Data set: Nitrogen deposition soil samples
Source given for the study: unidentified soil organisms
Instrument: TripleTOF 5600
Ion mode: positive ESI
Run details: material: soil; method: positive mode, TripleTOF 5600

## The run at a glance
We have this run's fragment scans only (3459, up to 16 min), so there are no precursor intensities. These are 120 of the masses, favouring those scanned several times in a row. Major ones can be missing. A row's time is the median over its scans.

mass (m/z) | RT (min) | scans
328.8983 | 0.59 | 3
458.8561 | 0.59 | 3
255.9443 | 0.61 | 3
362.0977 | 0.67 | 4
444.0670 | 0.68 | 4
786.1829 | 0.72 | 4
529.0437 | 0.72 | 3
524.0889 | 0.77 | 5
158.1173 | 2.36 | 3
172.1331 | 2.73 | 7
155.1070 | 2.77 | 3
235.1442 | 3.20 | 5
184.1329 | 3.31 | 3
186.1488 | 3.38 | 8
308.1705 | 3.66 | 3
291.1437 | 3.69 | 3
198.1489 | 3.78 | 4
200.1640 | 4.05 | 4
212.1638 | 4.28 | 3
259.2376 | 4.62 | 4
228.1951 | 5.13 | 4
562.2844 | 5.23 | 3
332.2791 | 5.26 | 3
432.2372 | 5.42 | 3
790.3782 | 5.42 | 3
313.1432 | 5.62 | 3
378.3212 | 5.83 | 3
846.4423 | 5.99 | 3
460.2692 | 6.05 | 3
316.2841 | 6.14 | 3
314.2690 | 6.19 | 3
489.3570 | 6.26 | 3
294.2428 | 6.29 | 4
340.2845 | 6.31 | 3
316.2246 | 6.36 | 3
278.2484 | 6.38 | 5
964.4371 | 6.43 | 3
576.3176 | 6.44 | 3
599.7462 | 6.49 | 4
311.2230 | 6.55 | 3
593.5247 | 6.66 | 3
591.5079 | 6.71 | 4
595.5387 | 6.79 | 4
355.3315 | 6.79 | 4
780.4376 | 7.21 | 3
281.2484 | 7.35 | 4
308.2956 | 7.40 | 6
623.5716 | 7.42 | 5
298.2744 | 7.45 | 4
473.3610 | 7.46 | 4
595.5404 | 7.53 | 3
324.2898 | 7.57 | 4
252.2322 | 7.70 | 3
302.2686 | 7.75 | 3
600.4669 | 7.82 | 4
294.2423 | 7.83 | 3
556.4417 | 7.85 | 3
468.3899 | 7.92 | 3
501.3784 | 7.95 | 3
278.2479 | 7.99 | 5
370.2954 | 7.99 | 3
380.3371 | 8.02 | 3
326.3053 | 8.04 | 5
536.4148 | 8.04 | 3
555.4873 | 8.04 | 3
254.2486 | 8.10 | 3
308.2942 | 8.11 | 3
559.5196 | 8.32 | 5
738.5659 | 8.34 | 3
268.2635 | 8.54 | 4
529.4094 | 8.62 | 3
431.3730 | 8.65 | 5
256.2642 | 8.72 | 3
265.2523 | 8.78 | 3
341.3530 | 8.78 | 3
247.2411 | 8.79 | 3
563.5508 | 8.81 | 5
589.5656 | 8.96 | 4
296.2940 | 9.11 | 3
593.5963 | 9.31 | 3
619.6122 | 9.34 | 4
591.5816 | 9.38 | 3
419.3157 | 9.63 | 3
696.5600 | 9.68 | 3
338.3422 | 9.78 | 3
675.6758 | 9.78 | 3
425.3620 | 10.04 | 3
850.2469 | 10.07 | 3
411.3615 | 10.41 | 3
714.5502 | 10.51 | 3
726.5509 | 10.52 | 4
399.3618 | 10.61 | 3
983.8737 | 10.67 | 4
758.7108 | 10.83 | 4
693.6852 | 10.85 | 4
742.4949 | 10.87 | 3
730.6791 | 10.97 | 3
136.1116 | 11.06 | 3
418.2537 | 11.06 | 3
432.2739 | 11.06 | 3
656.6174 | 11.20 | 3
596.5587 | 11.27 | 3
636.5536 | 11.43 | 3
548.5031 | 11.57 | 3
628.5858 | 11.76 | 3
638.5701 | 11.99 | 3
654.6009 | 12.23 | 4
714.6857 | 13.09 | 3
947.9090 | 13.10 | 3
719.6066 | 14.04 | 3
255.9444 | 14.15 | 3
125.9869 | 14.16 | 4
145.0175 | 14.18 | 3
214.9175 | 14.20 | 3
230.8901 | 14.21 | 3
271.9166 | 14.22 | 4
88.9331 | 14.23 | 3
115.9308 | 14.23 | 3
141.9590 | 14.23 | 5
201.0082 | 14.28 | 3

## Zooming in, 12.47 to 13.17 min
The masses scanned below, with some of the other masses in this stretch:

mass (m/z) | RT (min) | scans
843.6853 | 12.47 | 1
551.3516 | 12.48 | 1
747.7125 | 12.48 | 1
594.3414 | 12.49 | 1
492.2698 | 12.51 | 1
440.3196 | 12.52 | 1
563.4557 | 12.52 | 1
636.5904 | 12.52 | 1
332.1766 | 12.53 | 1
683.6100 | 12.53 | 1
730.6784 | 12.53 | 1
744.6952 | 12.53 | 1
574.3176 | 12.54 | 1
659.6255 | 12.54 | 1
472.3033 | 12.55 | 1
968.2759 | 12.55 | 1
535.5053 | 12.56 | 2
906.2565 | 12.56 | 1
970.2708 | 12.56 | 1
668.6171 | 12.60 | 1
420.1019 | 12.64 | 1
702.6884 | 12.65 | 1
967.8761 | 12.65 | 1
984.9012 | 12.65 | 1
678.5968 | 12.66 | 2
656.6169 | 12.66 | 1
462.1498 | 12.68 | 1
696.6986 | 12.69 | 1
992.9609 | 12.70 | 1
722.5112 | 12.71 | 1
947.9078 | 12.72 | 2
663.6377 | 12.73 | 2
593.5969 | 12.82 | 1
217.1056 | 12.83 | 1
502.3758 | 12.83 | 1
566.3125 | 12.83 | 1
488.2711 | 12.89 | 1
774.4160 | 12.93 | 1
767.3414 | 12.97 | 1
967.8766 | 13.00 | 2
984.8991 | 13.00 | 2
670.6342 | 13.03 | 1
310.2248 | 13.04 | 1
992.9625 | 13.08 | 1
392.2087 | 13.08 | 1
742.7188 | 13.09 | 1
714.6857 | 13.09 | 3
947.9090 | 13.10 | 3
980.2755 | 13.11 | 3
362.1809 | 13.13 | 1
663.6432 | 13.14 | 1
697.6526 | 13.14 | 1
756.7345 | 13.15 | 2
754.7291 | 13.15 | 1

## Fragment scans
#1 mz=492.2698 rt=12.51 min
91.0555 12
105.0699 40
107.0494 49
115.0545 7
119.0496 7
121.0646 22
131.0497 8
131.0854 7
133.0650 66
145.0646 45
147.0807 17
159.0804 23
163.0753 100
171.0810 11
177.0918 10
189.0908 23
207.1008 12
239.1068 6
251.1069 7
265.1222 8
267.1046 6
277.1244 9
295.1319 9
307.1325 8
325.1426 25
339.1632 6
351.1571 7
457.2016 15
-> Fragments with one fitting formula: 131.0854 C10H11+, 115.0545 C9H7+, 105.0699 C8H9+, 91.0555 C7H7+. Formula candidates: C25H38N3O7+, score 0.17.

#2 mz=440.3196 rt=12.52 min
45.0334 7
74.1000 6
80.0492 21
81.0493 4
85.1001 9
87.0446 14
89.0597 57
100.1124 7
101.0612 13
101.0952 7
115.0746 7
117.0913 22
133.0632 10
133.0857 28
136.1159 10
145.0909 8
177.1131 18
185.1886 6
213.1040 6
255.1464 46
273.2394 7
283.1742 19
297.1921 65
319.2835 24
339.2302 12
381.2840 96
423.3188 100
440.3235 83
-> Fragments with one fitting formula: 101.0612 C5H9O2+, 100.1124 C6H14N+, 89.0597 C4H9O2+, 87.0446 C4H7O2+, 85.1001 C6H13+, 45.0334 C2H5O+. Often a marker: 89.0597 (polyethylene glycol unit); isomers are possible. Formula candidates: C21H46NO8+, score 0.19.

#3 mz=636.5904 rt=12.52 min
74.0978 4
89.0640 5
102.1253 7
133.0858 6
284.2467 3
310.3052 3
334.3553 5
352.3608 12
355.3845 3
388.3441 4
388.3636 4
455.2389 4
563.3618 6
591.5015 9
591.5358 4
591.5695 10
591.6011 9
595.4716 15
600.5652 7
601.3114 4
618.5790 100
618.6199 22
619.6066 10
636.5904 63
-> Likely formula C40H77NO4 ([M+H]+, ion C40H78NO4+). Likely class: Sphingolipids.
Assigned peaks: 352.3608 = C23H46NO+; 591.5358 = C38H71O4+ loss of C2H7N; 591.5695 = C39H75O3+ loss of CH3NO; 618.5790 = C40H76NO3+ loss of H2O; 636.5904 = C40H78NO4+ precursor

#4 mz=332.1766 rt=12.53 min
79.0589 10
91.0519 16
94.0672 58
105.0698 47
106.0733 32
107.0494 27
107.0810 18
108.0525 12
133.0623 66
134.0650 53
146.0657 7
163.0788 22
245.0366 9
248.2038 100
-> Fragments with one fitting formula: 107.0810 C3H11N2O2+, 105.0698 C8H9+.

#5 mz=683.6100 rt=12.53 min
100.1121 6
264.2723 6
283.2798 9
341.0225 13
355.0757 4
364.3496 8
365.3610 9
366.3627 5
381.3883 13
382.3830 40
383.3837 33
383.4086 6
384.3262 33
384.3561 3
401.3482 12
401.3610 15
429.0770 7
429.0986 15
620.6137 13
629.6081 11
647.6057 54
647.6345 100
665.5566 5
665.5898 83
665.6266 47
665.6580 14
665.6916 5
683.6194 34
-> Neutral losses: HCl to 647.6345. Fragments with one fitting formula: 100.1121 C6H14N+.

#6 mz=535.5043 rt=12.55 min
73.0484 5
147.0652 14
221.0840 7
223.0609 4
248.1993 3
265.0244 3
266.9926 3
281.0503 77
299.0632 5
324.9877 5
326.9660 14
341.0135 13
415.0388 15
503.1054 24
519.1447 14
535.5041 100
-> Reads as siloxane background ion.

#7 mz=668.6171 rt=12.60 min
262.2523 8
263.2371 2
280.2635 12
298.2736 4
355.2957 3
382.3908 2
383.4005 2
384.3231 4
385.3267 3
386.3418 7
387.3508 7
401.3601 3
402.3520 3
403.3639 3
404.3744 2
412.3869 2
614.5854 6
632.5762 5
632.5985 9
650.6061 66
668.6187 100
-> Likely formula C41H81NO5 ([M+H]+, ion C41H82NO5+). Likely class: Sphingolipids.
Assigned peaks: 262.2523 = C18H32N+; 280.2635 = C18H34NO+; 298.2736 = C18H36NO2+; 387.3508 = C23H47O4+; 632.5985 = C41H78NO3+ loss of 2 H2O; 650.6061 = C41H80NO4+ loss of H2O; 668.6187 = C41H82NO5+ precursor

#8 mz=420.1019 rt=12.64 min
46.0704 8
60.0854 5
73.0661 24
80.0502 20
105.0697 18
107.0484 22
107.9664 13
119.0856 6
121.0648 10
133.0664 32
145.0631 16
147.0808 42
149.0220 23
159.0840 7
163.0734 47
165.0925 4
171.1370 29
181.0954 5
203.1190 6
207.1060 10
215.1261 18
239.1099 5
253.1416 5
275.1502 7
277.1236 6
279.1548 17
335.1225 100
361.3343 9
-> Best ion formula, uncertain: C19H16F6NO3+.
Chance of each structure for C19H15F6NO3 [M+H]+: 23% COc1ccc(C(C)=O)cc1CC(=O)Nc1cc(C(F)(F)F)cc(C(F)(F)F)c1; 77% none of these
Assigned peaks: 73.0661 = C4H9O+; 105.0697 = C8H9+; 107.0484 = C7H7O+; 119.0856 = C9H11+; 121.0648 = C8H9O+; 149.0220 = C6H4F3O+; 163.0734 = C8H10F3+

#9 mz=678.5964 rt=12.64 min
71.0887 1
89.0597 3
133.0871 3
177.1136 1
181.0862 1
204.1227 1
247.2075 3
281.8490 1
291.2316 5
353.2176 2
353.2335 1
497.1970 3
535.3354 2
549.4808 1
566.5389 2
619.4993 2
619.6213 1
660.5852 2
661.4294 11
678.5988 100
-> Best ion formula, uncertain: C40H81NNaO5+. Another ion of the same compound would help confirm this.

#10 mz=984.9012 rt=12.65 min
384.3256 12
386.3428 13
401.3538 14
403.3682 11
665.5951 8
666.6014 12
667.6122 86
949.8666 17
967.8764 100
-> Neutral losses: NH3 to 967.8764, H2O + NH3 to 949.8666.

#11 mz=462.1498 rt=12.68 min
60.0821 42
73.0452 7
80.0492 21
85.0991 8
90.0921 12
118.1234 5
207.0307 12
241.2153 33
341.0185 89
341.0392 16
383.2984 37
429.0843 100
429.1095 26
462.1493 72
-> Reads as siloxane background ion.

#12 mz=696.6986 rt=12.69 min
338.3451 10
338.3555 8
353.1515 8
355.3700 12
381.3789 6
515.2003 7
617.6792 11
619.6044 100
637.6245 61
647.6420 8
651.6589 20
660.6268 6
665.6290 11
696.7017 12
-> Reads as inorganic or metal-containing ion.

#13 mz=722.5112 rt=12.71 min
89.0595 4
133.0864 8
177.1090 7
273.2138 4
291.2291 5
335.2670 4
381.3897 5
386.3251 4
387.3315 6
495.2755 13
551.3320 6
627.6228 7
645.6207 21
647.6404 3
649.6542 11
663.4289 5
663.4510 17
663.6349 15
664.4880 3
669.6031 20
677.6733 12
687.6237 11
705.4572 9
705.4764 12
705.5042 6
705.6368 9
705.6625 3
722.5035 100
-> Fragments with one fitting formula: 89.0595 C4H9O2+. Often a marker: 89.0595 (polyethylene glycol unit); isomers are possible.

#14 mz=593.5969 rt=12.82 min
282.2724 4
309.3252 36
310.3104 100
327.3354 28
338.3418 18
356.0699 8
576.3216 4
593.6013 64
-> Likely CCCCCCCCCCCCCCCCCC(=O)NCCNC(=O)CCCCCCCCCCCCCCCCC or a close isomer (C38H76N2O2, [M+H]+). Likely class: Fatty Acyls.
Assigned peaks: 309.3252 = C20H41N2+; 310.3104 = C20H40NO+; 327.3354 = C20H43N2O+; 338.3418 = C22H44NO+; 593.6013 = C38H77N2O2+ precursor

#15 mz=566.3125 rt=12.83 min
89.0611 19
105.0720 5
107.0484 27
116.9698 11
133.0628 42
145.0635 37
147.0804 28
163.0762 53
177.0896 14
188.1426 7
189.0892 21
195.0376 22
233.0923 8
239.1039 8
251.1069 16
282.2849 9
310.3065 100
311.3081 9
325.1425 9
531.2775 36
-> Neutral losses: H2O + NH3 to 531.2775. Fragments with one fitting formula: 89.0611 C4H9O2+. Often a marker: 89.0611 (polyethylene glycol unit); isomers are possible.

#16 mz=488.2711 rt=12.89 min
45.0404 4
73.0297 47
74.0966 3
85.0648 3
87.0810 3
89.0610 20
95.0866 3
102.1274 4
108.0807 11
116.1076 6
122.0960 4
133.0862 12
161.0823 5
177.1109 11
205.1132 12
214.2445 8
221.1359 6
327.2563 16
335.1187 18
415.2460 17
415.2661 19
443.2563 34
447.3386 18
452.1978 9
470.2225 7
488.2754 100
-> Best ion formula, uncertain: C20H42NO12+.

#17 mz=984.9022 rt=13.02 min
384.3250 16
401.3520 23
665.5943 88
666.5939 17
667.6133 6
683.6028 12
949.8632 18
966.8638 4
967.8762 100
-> Neutral losses: NH3 to 967.8762, H2O + NH3 to 949.8632.

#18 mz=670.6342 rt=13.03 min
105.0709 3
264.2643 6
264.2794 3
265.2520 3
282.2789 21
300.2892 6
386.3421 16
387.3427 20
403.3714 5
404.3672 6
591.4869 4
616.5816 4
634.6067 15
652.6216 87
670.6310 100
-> Likely formula C41H83NO5 ([M+H]+, ion C41H84NO5+).
Assigned peaks: 282.2789 = C18H36NO+; 300.2892 = C18H38NO2+; 652.6216 = C41H82NO4+ loss of H2O; 670.6310 = C41H84NO5+ precursor

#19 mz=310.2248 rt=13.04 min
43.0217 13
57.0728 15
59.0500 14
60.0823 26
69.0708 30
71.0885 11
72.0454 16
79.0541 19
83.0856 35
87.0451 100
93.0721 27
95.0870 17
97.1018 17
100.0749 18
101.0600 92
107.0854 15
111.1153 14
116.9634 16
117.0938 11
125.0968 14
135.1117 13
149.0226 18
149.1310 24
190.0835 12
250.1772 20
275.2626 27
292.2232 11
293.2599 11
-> Fragments with one fitting formula: 107.0854 C8H11+, 97.1018 C7H13+, 95.0870 C7H11+, 87.0451 C4H7O2+, 83.0856 C6H11+, 79.0541 C6H7+, 72.0454 C3H6NO+, 69.0708 C5H9+, 59.0500 C3H7O+.

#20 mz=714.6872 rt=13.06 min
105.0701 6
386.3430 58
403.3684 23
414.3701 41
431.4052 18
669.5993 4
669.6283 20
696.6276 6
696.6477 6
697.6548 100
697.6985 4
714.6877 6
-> Likely formula C46H84N2O2 ([M+NH4]+, ion C46H88N3O2+).

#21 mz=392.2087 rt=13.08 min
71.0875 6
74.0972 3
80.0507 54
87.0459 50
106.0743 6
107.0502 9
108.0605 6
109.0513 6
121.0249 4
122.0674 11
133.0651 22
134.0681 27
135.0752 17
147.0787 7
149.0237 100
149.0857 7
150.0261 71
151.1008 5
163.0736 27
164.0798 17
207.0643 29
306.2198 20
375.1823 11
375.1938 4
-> Neutral losses: NH3 to 375.1823. Fragments with one fitting formula: 107.0502 C7H7O+, 80.0507 C5H6N+.

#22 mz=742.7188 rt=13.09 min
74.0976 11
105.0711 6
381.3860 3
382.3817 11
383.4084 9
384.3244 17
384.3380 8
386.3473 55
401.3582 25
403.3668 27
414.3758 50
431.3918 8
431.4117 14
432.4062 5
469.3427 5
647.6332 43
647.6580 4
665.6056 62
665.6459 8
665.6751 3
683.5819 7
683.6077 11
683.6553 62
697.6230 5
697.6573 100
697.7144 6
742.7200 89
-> Fragments with one fitting formula: 105.0711 C8H9+, 74.0976 C4H12N+.

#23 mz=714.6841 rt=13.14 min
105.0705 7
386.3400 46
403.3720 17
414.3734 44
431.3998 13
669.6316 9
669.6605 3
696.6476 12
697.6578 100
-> Likely formula C46H84N2O2 ([M+NH4]+, ion C46H88N3O2+).
Chance of each structure for C46H84N2O2 [M+NH4]+: 16% CCCCCCCCCCCCCCCCCCCC(=O)NCc1cccc(CNC(=O)CCCCCCCCCCCCCCCCC)c1 (in silico); 84% none of these
Assigned peaks: 105.0705 = C8H9+; 386.3400 = C26H44NO+; 403.3720 = C26H47N2O+; 414.3734 = C28H48NO+; 431.3998 = C28H51N2O+; 669.6316 = C44H81N2O2+ loss of C2H7N; 697.6578 = C46H85N2O2+ loss of NH3

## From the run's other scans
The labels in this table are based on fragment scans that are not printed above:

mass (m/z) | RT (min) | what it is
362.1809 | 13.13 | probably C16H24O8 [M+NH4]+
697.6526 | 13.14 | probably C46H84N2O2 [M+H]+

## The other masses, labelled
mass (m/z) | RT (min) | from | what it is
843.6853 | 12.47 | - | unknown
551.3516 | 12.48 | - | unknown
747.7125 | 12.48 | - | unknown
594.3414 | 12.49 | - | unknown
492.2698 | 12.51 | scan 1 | unknown
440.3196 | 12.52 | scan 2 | unknown
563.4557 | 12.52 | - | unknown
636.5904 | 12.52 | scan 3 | probably C40H77NO4 [M+H]+
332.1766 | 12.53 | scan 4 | unknown
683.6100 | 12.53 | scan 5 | unknown
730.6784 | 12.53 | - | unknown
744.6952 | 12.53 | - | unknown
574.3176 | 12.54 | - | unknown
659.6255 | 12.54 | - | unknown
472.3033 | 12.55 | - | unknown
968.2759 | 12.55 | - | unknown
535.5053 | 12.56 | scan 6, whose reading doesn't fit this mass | unknown
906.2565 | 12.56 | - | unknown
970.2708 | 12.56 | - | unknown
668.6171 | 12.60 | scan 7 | probably C41H81NO5 [M+H]+
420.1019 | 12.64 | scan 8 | tentatively C19H16F6NO3+
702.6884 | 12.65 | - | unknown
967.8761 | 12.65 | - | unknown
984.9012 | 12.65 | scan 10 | unknown
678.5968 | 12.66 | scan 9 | tentatively C40H81NNaO5+
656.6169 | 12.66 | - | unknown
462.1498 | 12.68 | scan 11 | probably a siloxane background ion
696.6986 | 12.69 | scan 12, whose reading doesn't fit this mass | unknown
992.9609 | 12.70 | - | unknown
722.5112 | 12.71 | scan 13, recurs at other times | unknown (perhaps background, or a peak's tail)
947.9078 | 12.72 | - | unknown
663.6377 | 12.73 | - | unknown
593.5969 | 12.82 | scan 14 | likely CCCCCCCCCCCCCCCCCC(=O)NCCNC(=O)CCCCCCCCCCCCCCCCC or an isomer, C38H76N2O2 [M+H]+, usually a lab contaminant
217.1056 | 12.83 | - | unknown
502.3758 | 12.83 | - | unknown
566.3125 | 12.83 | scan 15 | unknown
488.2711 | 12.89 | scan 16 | tentatively C20H42NO12+
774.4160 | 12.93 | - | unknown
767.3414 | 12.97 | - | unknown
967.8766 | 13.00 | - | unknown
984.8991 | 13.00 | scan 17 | unknown
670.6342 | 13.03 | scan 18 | probably C41H83NO5 [M+H]+
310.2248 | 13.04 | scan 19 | unknown
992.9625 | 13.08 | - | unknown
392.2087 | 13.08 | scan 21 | unknown
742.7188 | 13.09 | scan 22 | unknown
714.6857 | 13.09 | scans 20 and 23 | probably C46H84N2O2 [M+NH4]+
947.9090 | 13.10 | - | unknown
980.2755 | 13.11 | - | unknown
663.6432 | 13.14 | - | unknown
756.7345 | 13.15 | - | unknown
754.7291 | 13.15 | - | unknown